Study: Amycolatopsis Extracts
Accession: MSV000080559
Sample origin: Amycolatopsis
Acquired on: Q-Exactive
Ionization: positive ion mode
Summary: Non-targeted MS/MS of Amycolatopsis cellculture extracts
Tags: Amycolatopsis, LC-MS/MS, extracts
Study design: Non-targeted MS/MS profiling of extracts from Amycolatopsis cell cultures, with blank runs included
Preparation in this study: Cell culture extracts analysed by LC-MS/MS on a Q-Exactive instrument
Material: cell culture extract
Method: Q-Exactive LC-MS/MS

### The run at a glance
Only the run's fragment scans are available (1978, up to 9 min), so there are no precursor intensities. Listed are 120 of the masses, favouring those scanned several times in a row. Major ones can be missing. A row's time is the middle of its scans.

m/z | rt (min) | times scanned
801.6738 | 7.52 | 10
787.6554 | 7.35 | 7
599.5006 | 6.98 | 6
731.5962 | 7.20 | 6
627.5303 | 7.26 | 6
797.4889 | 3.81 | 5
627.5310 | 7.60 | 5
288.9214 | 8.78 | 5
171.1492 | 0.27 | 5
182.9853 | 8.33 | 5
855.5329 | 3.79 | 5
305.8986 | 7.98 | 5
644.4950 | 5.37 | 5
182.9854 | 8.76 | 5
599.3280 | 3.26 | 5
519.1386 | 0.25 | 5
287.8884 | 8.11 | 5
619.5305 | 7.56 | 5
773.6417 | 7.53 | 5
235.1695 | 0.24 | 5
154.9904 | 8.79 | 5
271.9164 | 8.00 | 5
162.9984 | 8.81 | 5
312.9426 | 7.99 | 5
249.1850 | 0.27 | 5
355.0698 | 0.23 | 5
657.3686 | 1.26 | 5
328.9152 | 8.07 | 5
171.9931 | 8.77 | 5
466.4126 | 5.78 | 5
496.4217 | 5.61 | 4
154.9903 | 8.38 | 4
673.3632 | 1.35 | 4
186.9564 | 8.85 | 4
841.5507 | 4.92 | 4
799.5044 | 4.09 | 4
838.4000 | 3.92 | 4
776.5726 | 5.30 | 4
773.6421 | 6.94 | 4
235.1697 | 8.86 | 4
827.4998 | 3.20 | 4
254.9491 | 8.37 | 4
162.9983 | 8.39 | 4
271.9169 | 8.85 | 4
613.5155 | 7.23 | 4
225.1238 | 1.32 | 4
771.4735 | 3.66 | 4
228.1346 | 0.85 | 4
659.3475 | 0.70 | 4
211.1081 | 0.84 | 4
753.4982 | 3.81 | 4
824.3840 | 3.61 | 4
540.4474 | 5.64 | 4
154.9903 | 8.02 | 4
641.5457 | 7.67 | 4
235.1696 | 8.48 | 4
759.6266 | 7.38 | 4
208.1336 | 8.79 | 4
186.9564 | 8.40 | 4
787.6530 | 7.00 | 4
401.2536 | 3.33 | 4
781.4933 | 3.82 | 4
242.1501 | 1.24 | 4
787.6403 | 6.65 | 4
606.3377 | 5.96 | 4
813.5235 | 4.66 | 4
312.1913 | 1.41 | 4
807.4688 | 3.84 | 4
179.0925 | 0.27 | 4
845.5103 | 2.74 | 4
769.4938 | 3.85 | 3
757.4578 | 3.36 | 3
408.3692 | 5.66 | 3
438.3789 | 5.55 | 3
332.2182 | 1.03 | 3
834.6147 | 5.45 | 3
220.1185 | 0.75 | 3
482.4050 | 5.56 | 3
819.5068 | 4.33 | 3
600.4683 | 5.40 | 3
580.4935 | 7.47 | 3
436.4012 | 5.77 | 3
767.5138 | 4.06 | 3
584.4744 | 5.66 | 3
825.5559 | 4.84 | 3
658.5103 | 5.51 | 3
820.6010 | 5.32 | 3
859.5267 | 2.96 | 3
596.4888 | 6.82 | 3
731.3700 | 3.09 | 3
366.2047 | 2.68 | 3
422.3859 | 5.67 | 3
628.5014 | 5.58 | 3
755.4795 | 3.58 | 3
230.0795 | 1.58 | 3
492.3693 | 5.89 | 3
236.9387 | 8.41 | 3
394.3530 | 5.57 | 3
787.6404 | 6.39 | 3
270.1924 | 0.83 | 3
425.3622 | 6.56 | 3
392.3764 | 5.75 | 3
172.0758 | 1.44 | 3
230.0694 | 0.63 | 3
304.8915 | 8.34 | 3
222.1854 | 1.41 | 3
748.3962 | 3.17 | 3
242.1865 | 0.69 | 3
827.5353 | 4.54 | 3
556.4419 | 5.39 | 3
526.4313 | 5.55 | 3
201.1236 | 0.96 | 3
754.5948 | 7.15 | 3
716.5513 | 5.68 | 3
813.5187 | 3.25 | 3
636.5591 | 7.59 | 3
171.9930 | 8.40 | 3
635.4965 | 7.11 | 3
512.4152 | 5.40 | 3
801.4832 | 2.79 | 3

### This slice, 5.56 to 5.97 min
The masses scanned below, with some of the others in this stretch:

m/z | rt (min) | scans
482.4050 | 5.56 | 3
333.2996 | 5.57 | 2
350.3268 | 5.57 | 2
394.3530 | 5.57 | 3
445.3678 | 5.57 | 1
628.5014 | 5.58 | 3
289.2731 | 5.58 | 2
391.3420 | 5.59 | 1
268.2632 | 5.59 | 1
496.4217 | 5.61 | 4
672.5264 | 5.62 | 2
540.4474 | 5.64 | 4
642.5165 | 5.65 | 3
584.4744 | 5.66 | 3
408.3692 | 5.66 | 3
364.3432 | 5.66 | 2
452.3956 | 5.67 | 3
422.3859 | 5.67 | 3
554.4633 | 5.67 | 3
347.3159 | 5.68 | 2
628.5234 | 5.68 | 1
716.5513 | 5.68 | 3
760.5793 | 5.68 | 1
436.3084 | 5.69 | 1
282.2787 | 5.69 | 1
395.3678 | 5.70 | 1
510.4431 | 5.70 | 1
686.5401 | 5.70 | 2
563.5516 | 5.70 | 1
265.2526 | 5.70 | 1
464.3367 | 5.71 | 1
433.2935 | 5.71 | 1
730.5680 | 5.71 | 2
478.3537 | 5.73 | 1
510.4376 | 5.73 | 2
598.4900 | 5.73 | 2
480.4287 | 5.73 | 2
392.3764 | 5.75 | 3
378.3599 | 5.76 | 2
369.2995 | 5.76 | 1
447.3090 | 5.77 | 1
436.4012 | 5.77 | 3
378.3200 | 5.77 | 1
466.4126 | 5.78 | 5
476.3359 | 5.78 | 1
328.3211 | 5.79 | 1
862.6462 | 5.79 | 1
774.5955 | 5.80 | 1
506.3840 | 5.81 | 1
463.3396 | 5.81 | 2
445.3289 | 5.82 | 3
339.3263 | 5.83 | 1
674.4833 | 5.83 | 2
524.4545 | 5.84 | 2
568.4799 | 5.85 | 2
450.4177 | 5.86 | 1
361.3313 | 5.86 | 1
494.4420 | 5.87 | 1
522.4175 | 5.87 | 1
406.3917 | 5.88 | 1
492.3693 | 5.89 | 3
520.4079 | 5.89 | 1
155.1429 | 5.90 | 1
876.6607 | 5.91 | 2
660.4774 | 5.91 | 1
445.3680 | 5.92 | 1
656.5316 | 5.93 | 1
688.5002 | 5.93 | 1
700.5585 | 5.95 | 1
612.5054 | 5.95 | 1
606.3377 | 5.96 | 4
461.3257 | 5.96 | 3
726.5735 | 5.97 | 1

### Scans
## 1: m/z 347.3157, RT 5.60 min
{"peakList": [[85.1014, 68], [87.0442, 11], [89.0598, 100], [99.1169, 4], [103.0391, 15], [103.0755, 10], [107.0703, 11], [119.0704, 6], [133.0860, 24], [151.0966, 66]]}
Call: Composition C20H43O4+; not identified further.
Assigned peaks:
  m/z 85.1014 C6H13+
  m/z 87.0442 C4H7O2+
  m/z 99.1169 C7H15+
  m/z 103.0391 C4H7O3+
  m/z 103.0755 C5H11O2+
  m/z 107.0703 C4H11O3+
  m/z 119.0704 C5H11O3+
  m/z 151.0966 C6H15O4+

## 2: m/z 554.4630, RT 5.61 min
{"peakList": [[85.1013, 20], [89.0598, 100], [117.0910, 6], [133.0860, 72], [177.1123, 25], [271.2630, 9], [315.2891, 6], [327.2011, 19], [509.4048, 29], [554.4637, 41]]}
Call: Likely formula C29H60O8 ([M+NH4]+, ion C29H64NO8+).
Assigned peaks:
  m/z 85.1013 C6H13+
  m/z 117.0910 C6H13O2+
  m/z 271.2630 C17H35O2+
  m/z 327.2011 C14H31O8+
  m/z 509.4048 C27H57O8+ loss of C2H7N
  m/z 554.4637 precursor
Ranked candidates for C29H60O8 [M+NH4]+:
  CCCCCCCCCCCCCCCOCCOCCOCCOCCOCCOCCOCCO: 48%
  other: 52%

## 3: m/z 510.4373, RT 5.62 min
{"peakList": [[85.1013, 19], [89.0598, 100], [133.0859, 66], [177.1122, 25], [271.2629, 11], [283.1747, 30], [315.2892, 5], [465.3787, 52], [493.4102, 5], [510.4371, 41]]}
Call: Likely formula C27H56O7 ([M+NH4]+, ion C27H60NO7+).
Assigned peaks:
  m/z 85.1013 C6H13+
  m/z 271.2629 C17H35O2+
  m/z 283.1747 C12H27O7+
  m/z 465.3787 C25H53O7+ loss of C2H7N
  m/z 493.4102 C27H57O7+ loss of NH3
  m/z 510.4371 precursor
Ranked candidates for C27H56O7 [M+NH4]+:
  CCCCCCCCCCCCCCCOCCOCCOCCOCCOCCOCCO: 50%
  other: 50%

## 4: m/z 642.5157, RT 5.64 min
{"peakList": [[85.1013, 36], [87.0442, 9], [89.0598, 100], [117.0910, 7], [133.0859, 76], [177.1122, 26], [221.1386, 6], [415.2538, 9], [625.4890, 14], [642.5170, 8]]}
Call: [M+NH4]+ of C33H68O10; a weak lead is CCCCCCCCCCCCCCCOCCOCCOCCOCCOCCOCCOCCOCCOCCO or something close to it.
Assigned peaks:
  m/z 85.1013 C6H13+
  m/z 87.0442 C4H7O2+
  m/z 89.0598 C4H9O2+
  m/z 117.0910 C6H13O2+
  m/z 133.0859 C6H13O3+
  m/z 177.1122 C8H17O4+
  m/z 221.1386 C10H21O5+
  m/z 415.2538 C18H39O10+
  m/z 625.4890 C33H69O10+ loss of NH3
  m/z 642.5170 precursor

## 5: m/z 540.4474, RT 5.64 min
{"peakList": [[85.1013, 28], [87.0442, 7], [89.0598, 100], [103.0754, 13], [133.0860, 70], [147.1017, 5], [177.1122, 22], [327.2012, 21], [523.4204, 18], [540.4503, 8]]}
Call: [M+NH4]+ of C28H58O8; a weak lead is CCCCCCCCCCCCCCOCCOCCOCCOCCOCCOCCOCCO or something close to it. Likely class: Organooxygen compounds.
Assigned peaks:
  m/z 85.1013 C6H13+
  m/z 87.0442 C4H7O2+
  m/z 103.0754 C5H11O2+
  m/z 147.1017 C7H15O3+
  m/z 327.2012 C14H31O8+
  m/z 523.4204 C28H59O8+ loss of NH3
  m/z 540.4503 precursor

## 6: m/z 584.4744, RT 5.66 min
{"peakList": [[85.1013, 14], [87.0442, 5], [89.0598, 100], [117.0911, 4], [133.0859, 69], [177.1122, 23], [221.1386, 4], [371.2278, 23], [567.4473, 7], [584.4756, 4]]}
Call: [M+NH4]+ of C30H62O9; a weak lead is CCCCCCCCCCCCCCOCCOCCOCCOCCOCCOCCOCCOCCO or something close to it. Likely class: Organooxygen compounds.
Assigned peaks:
  m/z 85.1013 C6H13+
  m/z 87.0442 C4H7O2+
  m/z 89.0598 C4H9O2+
  m/z 117.0911 C6H13O2+
  m/z 133.0859 C6H13O3+
  m/z 177.1122 C8H17O4+
  m/z 371.2278 C16H35O9+
  m/z 567.4473 C30H63O9+ loss of NH3
  m/z 584.4756 precursor

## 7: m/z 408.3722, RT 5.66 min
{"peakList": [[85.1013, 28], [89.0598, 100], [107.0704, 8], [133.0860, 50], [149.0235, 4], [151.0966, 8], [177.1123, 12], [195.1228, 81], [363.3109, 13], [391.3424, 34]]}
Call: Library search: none. No confident formula. Fragments with one fitting formula: 107.0704 C4H11O3+, 89.0598 C4H9O2+, 85.1013 C6H13+.

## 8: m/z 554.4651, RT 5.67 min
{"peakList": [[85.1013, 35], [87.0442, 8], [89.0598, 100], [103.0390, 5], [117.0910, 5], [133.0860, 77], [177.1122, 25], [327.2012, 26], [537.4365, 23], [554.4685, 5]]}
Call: Likely formula C29H60O8 ([M+NH4]+, ion C29H64NO8+).
Assigned peaks:
  m/z 85.1013 C6H13+
  m/z 87.0442 C4H7O2+
  m/z 103.0390 C4H7O3+
  m/z 117.0910 C6H13O2+
  m/z 327.2012 C14H31O8+
  m/z 537.4365 C29H61O8+ loss of NH3
  m/z 554.4685 precursor
Ranked candidates for C29H60O8 [M+NH4]+:
  CCCCCCCCCCCCCCCOCCOCCOCCOCCOCCOCCOCCO: 48%
  other: 52%

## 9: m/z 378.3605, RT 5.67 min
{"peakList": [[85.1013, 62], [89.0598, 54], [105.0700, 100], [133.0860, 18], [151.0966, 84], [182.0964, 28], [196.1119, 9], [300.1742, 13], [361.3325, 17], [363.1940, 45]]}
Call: Tentative composition C21H48NO4+. This scan alone may not settle the call.
Assigned peaks:
  m/z 85.1013 C6H13+
  m/z 105.0700 C8H9+
  m/z 151.0966 C6H15O4+
  m/z 361.3325 C21H45O4+ loss of NH3
Ranked candidates for C21H44O4 [M+NH4]+:
  2-[2-(2-pentadecoxyethoxy)ethoxy]ethanol, CCCCCCCCCCCCCCCOCCOCCOCCO: 40%
  other: 60%

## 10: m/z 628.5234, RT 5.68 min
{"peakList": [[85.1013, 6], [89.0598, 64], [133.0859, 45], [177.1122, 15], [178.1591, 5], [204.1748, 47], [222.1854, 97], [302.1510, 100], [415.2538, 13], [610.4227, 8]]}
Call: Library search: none. No confident formula. Fragments with one fitting formula: 89.0598 C4H9O2+, 85.1013 C6H13+.

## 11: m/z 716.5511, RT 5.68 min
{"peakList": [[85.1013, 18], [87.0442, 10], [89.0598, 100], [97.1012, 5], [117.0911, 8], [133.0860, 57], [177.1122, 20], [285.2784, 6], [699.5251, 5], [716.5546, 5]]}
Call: [M+NH4]+ of C36H74O12; a weak lead is CCCCCCCCCCCCCCOCCOCCOCCOCCOCCOCCOCCOCCOCCOCCOCCO or something close to it.
Assigned peaks:
  m/z 85.1013 C6H13+
  m/z 87.0442 C4H7O2+
  m/z 89.0598 C4H9O2+
  m/z 97.1012 C7H13+
  m/z 117.0911 C6H13O2+
  m/z 133.0860 C6H13O3+
  m/z 177.1122 C8H17O4+
  m/z 285.2784 C18H37O2+
  m/z 699.5251 C36H75O12+ loss of NH3
  m/z 716.5546 precursor

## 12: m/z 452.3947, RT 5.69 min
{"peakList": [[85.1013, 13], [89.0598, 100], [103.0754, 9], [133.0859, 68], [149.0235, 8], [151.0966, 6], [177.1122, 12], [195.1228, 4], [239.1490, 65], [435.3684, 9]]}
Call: Likely CCCCCCCCCCCCCCOCCOCCOCCOCCOCCO or a close isomer (C24H50O6, [M+NH4]+).
Assigned peaks:
  m/z 85.1013 C6H13+
  m/z 103.0754 C5H11O2+
  m/z 151.0966 C6H15O4+
  m/z 195.1228 C8H19O5+
  m/z 239.1490 C10H23O6+
  m/z 435.3684 C24H51O6+ loss of NH3

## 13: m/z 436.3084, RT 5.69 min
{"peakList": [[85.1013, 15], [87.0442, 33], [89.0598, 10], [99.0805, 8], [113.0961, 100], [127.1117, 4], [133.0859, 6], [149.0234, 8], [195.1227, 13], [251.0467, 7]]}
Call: Tentative composition C25H42NO5+. This scan alone may not settle the call.
Assigned peaks:
  m/z 85.1013 C6H13+
  m/z 87.0442 C4H7O2+
  m/z 99.0805 C6H11O+
  m/z 113.0961 C7H13O+
  m/z 127.1117 C8H15O+
  m/z 149.0234 C8H5O3+
  m/z 195.1227 C8H19O5+

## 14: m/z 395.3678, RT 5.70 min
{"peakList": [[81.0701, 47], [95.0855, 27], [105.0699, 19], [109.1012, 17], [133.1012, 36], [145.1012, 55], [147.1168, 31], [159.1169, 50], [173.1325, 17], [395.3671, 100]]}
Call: Tentative composition C29H47+.
Assigned peaks:
  m/z 81.0701 C6H9+
  m/z 95.0855 C7H11+
  m/z 105.0699 C8H9+
  m/z 109.1012 C8H13+
  m/z 133.1012 C10H13+
  m/z 145.1012 C11H13+
  m/z 147.1168 C11H15+
  m/z 159.1169 C12H15+
  m/z 173.1325 C13H17+
  m/z 395.3671 precursor
Ranked candidates:
  Ikshusterol, CCC(CCC(C)C1CCC2C3C(O)C=C4CC(O)CCC4(C)C3CCC12C)C(C)C as [M+H-2H2O]+: 19%
  Stigmast-4-ene-3,6-diol, CCC(CCC(C)C1CCC2C3CC(O)C4=CC(O)CCC4(C)C3CCC12C)C(C)C as [M+H-2H2O]+: 4%
  CCC(CCC(C)C1CCC2C3C=CC4=CC=CCC4(C)C3CCC12C)C(C)C as [M+H]+: 4%
  other: 73%

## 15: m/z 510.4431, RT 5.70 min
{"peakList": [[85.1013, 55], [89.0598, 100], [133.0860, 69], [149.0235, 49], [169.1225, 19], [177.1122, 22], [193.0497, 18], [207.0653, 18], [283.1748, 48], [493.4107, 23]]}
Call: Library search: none. No confident formula. Fragments with one fitting formula: 89.0598 C4H9O2+, 85.1013 C6H13+.

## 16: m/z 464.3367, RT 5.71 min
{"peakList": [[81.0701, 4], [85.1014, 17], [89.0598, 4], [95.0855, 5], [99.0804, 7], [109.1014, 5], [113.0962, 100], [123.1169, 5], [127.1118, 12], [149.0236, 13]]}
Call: Tentative composition C27H46NO5+.
Assigned peaks:
  m/z 81.0701 C6H9+
  m/z 85.1014 C6H13+
  m/z 95.0855 C7H11+
  m/z 99.0804 C6H11O+
  m/z 109.1014 C8H13+
  m/z 113.0962 C7H13O+
  m/z 123.1169 C9H15+
  m/z 127.1118 C8H15O+
  m/z 149.0236 C8H5O3+

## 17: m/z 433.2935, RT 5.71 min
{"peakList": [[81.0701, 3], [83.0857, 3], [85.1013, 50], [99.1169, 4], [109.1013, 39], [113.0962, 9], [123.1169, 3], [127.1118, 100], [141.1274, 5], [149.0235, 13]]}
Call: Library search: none. Ranked ion formulas (unconfirmed): C26H41O5+, score 0.33. Fragments with one fitting formula: 109.1013 C8H13+, 85.1013 C6H13+.

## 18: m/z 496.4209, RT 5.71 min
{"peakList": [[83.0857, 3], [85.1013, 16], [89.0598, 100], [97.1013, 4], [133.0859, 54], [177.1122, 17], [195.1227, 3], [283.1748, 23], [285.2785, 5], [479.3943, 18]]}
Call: [M+NH4]+ of C26H54O7; a weak lead is 3,6,9,12,15,18-Hexaoxadotriacontan-1-ol, CCCCCCCCCCCCCCOCCOCCOCCOCCOCCOCCO or something close to it. Likely class: Organooxygen compounds.
Assigned peaks:
  m/z 85.1013 C6H13+
  m/z 97.1013 C7H13+
  m/z 283.1748 C12H27O7+
  m/z 479.3943 C26H55O7+ loss of NH3

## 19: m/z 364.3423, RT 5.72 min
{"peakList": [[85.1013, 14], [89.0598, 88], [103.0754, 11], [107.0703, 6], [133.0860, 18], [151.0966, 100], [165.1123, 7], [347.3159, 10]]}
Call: [M+NH4]+ of C20H42O4; a weak lead is 2-[2-(2-tetradecoxyethoxy)ethoxy]ethanol, CCCCCCCCCCCCCCOCCOCCOCCO or something close to it. Likely class: Organooxygen compounds.
Assigned peaks:
  m/z 85.1013 C6H13+
  m/z 103.0754 C5H11O2+
  m/z 107.0703 C4H11O3+
  m/z 151.0966 C6H15O4+
  m/z 165.1123 C7H17O4+
  m/z 347.3159 C20H43O4+ loss of NH3

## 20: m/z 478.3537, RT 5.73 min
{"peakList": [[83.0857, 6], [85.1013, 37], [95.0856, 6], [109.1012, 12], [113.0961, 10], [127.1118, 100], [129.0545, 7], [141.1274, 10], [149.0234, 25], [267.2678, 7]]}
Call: Tentative composition C28H48NO5+. This scan alone may not settle the call.
Assigned peaks:
  m/z 83.0857 C6H11+
  m/z 85.1013 C6H13+
  m/z 95.0856 C7H11+
  m/z 109.1012 C8H13+
  m/z 113.0961 C7H13O+
  m/z 127.1118 C8H15O+
  m/z 129.0545 C6H9O3+
  m/z 141.1274 C9H17O+
  m/z 149.0234 C8H5O3+
  m/z 267.2678 C18H35O+

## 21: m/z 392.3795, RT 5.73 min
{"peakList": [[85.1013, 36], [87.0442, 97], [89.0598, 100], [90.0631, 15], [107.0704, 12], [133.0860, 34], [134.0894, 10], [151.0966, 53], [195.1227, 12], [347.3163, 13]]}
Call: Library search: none. No confident formula. Fragments with one fitting formula: 107.0704 C4H11O3+, 89.0598 C4H9O2+, 87.0442 C4H7O2+, 85.1013 C6H13+.

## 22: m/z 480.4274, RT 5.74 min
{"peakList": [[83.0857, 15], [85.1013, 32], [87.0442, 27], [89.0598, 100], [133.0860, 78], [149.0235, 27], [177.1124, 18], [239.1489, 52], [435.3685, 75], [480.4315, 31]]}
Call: [M+NH4]+ of C26H54O6; a weak lead is 2-[2-[2-[2-(2-hexadecoxyethoxy)ethoxy]ethoxy]ethoxy]ethanol, CCCCCCCCCCCCCCCCOCCOCCOCCOCCOCCO or something close to it.
Assigned peaks:
  m/z 83.0857 C6H11+
  m/z 85.1013 C6H13+
  m/z 87.0442 C4H7O2+
  m/z 239.1489 C10H23O6+
  m/z 435.3685 C24H51O6+ loss of C2H7N
  m/z 480.4315 precursor

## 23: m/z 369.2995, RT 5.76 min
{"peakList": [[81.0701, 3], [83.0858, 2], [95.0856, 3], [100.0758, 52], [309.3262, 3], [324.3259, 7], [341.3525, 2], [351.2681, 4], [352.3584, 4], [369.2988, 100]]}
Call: Tentative composition C20H42NaO4+. This ion alone may not settle the call.

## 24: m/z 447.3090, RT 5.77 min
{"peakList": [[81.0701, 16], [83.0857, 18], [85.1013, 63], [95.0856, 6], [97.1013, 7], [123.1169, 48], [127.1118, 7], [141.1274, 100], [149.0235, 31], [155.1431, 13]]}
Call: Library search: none. Ranked ion formulas (unconfirmed): C27H43O5+, score 0.32. Fragments with one fitting formula: 123.1169 C9H15+, 97.1013 C7H13+, 95.0856 C7H11+, 85.1013 C6H13+, 83.0857 C6H11+, 81.0701 C6H9+.

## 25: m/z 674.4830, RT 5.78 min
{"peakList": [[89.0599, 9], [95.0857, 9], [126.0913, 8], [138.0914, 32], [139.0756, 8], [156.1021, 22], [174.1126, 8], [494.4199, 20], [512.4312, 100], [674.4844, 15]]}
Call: Probably HexCer 30:2;O4, C36H67NO10, as [M+H]+.
Assigned peaks:
  m/z 95.0857 C7H11+
  m/z 126.0913 C7H12NO+
  m/z 138.0914 C8H12NO+
  m/z 139.0756 C8H11O2+
  m/z 156.1021 C8H14NO2+
  m/z 174.1126 C8H16NO3+
  m/z 494.4199 C30H56NO4+
  m/z 512.4312 C30H58NO5+
  m/z 674.4844 precursor

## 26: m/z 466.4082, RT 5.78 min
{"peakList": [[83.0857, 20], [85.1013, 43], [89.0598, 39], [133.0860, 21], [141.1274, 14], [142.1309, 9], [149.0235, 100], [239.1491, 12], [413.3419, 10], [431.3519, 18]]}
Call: Composition C25H56NO6+; not identified further.
Assigned peaks:
  m/z 83.0857 C6H11+
  m/z 85.1013 C6H13+
  m/z 141.1274 C9H17O+
  m/z 239.1491 C10H23O6+

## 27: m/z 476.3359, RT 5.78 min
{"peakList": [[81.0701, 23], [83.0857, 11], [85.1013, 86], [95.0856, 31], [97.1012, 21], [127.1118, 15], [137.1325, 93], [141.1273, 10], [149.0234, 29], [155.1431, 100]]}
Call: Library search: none. Ranked ion formulas (unconfirmed): C28H46NO5+, score 0.44. Fragments with one fitting formula: 137.1325 C10H17+, 97.1012 C7H13+, 95.0856 C7H11+, 85.1013 C6H13+, 83.0857 C6H11+, 81.0701 C6H9+.

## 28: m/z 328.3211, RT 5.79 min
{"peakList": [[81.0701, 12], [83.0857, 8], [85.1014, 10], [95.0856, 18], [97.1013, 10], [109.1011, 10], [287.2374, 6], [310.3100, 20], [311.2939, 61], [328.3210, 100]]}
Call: Likely NAE 18:0, CCCCCCCCCCCCCCCCCC(=O)NCCO or a close isomer (C20H41NO2, [M+H]+). Likely class: Organonitrogen compounds.
Assigned peaks:
  m/z 81.0701 C6H9+
  m/z 83.0857 C6H11+
  m/z 85.1014 C6H13+
  m/z 95.0856 C7H11+
  m/z 97.1013 C7H13+
  m/z 109.1011 C8H13+
  m/z 310.3100 C20H40NO+ loss of H2O
  m/z 311.2939 C20H39O2+ loss of NH3
  m/z 328.3210 precursor

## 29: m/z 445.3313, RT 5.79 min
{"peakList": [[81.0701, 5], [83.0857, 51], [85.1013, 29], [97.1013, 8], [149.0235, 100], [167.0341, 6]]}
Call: Likely formula C28H44O4 ([M+H]+, ion C28H45O4+).
Assigned peaks:
  m/z 81.0701 C6H9+
  m/z 83.0857 C6H11+
  m/z 85.1013 C6H13+
  m/z 97.1013 C7H13+
  m/z 149.0235 C8H5O3+
  m/z 167.0341 C8H7O4+

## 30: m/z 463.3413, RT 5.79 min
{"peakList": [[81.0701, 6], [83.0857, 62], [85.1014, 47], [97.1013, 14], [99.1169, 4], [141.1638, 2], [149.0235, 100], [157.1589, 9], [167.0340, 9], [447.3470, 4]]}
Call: Likely formula C28H46O5 ([M+H]+, ion C28H47O5+).
Assigned peaks:
  m/z 81.0701 C6H9+
  m/z 83.0857 C6H11+
  m/z 85.1014 C6H13+
  m/z 97.1013 C7H13+
  m/z 149.0235 C8H5O3+
  m/z 157.1589 C10H21O+
  m/z 167.0340 C8H7O4+

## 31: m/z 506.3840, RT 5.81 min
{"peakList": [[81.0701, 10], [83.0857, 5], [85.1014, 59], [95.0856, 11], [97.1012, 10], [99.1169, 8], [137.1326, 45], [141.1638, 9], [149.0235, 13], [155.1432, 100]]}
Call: Likely formula C30H48O5 ([M+NH4]+, ion C30H52NO5+).
Assigned peaks:
  m/z 81.0701 C6H9+
  m/z 83.0857 C6H11+
  m/z 85.1014 C6H13+
  m/z 95.0856 C7H11+
  m/z 97.1012 C7H13+
  m/z 99.1169 C7H15+
  m/z 137.1326 C10H17+
  m/z 141.1638 C10H21+
  m/z 149.0235 C8H5O3+
  m/z 155.1432 C10H19O+

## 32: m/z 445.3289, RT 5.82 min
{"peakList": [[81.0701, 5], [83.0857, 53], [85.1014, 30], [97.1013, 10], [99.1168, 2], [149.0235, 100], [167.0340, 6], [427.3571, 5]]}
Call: Elutes with scan 30, and the two masses fit one molecule, C28H46O5, as [M+H]+ there and [M+H-H2O]+ here. So this ion is probably C28H45O4+.
Assigned peaks:
  m/z 83.0857 C6H11+
  m/z 85.1014 C6H13+
  m/z 97.1013 C7H13+
  m/z 99.1168 C7H15+
  m/z 149.0235 C8H5O3+
  m/z 167.0340 C8H7O4+

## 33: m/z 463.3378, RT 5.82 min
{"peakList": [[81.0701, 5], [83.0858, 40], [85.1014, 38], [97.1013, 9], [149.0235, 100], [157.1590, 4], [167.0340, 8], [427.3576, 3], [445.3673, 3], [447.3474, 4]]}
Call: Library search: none. No confident formula. Fragments with one fitting formula: 97.1013 C7H13+, 85.1014 C6H13+, 83.0858 C6H11+.

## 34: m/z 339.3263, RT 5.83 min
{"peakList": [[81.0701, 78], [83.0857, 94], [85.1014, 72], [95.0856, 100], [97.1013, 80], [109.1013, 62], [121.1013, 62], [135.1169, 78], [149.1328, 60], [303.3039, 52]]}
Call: Tentatively the lipid FA 18:1 ester of butanol (C22H42O2, [M+H]+).
Assigned peaks:
  m/z 81.0701 C6H9+
  m/z 83.0857 C6H11+
  m/z 85.1014 C6H13+
  m/z 95.0856 C7H11+
  m/z 97.1013 C7H13+
  m/z 109.1013 C8H13+
  m/z 121.1013 C9H13+
  m/z 135.1169 C10H15+
  m/z 149.1328 C11H17+
  m/z 303.3039 C22H39+ loss of 2 H2O

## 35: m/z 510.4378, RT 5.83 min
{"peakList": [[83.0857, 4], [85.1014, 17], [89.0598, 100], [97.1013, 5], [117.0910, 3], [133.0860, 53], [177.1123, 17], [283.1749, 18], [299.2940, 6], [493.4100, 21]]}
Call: [M+NH4]+ of C27H56O7; a weak lead is CCCCCCCCCCCCCCCOCCOCCOCCOCCOCCOCCO or something close to it. Likely class: Organooxygen compounds.
Assigned peaks:
  m/z 85.1014 C6H13+
  m/z 97.1013 C7H13+
  m/z 283.1749 C12H27O7+
  m/z 493.4100 C27H57O7+ loss of NH3

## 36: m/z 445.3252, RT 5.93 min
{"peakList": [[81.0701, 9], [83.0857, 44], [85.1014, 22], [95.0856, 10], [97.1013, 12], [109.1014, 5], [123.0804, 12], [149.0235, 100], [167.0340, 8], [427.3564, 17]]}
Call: Comes out with scan 30, and the two masses fit one molecule, C28H46O5, as [M+H]+ there and [M+H-H2O]+ here. Going by this scan only: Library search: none. No confident formula. Fragments with one fitting formula: 109.1014 C8H13+, 97.1013 C7H13+, 95.0856 C7H11+, 85.1014 C6H13+, 83.0857 C6H11+, 81.0701 C6H9+.

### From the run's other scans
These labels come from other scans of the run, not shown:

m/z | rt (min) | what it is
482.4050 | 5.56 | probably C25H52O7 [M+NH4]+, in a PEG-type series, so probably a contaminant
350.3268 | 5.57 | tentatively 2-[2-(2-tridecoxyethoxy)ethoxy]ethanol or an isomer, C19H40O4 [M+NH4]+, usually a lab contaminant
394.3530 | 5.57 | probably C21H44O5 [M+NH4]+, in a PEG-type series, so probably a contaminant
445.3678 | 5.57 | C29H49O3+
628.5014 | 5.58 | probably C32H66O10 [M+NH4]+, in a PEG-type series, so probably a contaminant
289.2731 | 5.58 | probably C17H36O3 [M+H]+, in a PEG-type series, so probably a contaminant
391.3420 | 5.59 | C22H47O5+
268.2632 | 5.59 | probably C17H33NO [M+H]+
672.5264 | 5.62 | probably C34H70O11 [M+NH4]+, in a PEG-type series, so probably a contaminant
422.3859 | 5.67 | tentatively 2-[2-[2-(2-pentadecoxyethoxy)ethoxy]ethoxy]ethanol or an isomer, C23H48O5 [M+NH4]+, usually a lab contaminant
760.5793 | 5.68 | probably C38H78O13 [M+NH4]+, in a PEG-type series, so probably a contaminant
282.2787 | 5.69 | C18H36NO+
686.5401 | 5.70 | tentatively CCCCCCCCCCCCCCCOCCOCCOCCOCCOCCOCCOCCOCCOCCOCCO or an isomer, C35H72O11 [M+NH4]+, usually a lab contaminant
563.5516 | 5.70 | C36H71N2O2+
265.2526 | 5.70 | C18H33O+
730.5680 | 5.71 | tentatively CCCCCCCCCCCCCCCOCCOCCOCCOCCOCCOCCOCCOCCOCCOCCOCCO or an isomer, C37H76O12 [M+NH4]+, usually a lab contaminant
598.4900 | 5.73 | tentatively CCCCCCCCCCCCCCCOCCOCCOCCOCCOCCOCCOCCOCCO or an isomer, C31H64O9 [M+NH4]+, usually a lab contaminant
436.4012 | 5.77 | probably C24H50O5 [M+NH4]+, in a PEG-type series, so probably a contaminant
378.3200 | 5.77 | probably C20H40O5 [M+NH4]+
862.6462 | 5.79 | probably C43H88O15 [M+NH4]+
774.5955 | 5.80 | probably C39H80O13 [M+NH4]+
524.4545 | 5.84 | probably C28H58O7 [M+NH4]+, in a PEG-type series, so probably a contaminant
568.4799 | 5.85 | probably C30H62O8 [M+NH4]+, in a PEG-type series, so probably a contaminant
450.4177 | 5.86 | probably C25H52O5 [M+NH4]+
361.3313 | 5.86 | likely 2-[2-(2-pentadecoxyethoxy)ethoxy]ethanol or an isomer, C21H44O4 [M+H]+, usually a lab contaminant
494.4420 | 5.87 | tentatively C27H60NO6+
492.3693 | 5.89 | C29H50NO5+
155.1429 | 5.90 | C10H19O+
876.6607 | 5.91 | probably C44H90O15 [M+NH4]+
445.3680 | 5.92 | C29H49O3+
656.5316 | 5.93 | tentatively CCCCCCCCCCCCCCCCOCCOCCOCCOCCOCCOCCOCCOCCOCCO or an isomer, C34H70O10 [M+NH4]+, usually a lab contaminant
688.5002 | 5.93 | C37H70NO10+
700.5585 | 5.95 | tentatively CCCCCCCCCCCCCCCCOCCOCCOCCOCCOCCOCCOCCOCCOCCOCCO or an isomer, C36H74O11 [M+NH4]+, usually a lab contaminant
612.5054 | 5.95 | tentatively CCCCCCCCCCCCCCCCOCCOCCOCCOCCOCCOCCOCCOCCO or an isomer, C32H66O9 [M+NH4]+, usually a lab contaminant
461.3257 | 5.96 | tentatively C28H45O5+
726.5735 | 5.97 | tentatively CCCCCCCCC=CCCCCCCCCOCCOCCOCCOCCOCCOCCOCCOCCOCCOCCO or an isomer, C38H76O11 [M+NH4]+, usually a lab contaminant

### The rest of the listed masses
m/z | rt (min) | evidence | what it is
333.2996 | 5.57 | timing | probably [M+H]+ of the molecule that gives 350.3268 (tentatively 2-[2-(2-tridecoxyethoxy)ethoxy]ethanol or an isomer), usually a lab contaminant
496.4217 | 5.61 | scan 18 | tentatively 3,6,9,12,15,18-Hexaoxadotriacontan-1-ol or an isomer, C26H54O7 [M+NH4]+, usually a lab contaminant
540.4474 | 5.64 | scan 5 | tentatively CCCCCCCCCCCCCCOCCOCCOCCOCCOCCOCCOCCO or an isomer, C28H58O8 [M+NH4]+, usually a lab contaminant
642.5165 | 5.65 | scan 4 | tentatively CCCCCCCCCCCCCCCOCCOCCOCCOCCOCCOCCOCCOCCOCCO or an isomer, C33H68O10 [M+NH4]+, usually a lab contaminant
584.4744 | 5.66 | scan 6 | tentatively CCCCCCCCCCCCCCOCCOCCOCCOCCOCCOCCOCCOCCO or an isomer, C30H62O9 [M+NH4]+, usually a lab contaminant
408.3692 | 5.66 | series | probably a PEG-type polymer or detergent, one of a series 44.026 Da apart in neutral mass
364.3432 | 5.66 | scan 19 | tentatively 2-[2-(2-tetradecoxyethoxy)ethoxy]ethanol or an isomer, C20H42O4 [M+NH4]+, usually a lab contaminant
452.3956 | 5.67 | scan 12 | likely CCCCCCCCCCCCCCOCCOCCOCCOCCOCCO or an isomer, C24H50O6 [M+NH4]+, usually a lab contaminant
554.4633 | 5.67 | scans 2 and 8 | probably C29H60O8 [M+NH4]+, in a PEG-type series, so probably a contaminant
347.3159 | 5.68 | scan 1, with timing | probably [M+H]+ of the molecule that gives 364.3432 (tentatively 2-[2-(2-tetradecoxyethoxy)ethoxy]ethanol or an isomer), usually a lab contaminant
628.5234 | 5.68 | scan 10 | no label
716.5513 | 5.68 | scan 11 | tentatively CCCCCCCCCCCCCCOCCOCCOCCOCCOCCOCCOCCOCCOCCOCCOCCO or an isomer, C36H74O12 [M+NH4]+, usually a lab contaminant
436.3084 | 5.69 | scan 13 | tentatively C25H42NO5+
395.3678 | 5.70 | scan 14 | tentatively C29H47+
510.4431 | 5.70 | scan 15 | no label
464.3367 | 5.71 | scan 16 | tentatively C27H46NO5+
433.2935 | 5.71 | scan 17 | no label
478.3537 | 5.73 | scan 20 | tentatively C28H48NO5+
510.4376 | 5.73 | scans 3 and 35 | tentatively CCCCCCCCCCCCCCCOCCOCCOCCOCCOCCOCCO or an isomer, C27H56O7 [M+NH4]+, usually a lab contaminant
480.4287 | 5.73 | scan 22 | tentatively 2-[2-[2-[2-(2-hexadecoxyethoxy)ethoxy]ethoxy]ethoxy]ethanol or an isomer, C26H54O6 [M+NH4]+, usually a lab contaminant
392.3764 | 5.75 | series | probably a PEG-type polymer or detergent, one of a series 44.026 Da apart in neutral mass
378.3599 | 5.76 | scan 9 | tentatively C21H48NO4+, in a PEG-type series, so probably a contaminant
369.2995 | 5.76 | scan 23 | tentatively C20H42NaO4+
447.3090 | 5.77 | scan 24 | no label
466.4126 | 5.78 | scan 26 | C25H56NO6+, in a PEG-type series, so probably a contaminant
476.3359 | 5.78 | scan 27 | no label
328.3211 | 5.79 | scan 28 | likely NAE 18:0 or an isomer, C20H41NO2 [M+H]+
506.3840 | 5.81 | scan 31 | probably C30H48O5 [M+NH4]+
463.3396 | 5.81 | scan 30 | probably C28H46O5 [M+H]+
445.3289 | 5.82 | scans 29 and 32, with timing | probably [M+H-H2O]+ of the molecule that gives 463.3396 (C28H46O5)
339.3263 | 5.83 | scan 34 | tentatively FA 18:1 ester of butanol, C22H42O2 [M+H]+
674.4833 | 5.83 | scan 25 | likely HexCer 30:2;O4, C36H67NO10 [M+H]+
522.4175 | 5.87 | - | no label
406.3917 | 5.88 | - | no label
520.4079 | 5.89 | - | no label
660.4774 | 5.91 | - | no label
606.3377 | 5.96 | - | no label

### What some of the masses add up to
- At 5.57 min, 2 masses probably come from one molecule, tentatively 2-[2-(2-tridecoxyethoxy)ethoxy]ethanol or an isomer (C19H40O4), usually a lab contaminant: 350.3268 [M+NH4]+ and 333.2996 [M+H]+.
- At 5.66 min, 2 masses probably come from one molecule, tentatively 2-[2-(2-tetradecoxyethoxy)ethoxy]ethanol or an isomer (C20H42O4), usually a lab contaminant: 364.3432 [M+NH4]+ and 347.3159 [M+H]+.
- At 5.81 min, 2 masses probably come from one molecule, C28H46O5: 463.3396 [M+H]+ and 445.3289 [M+H-H2O]+.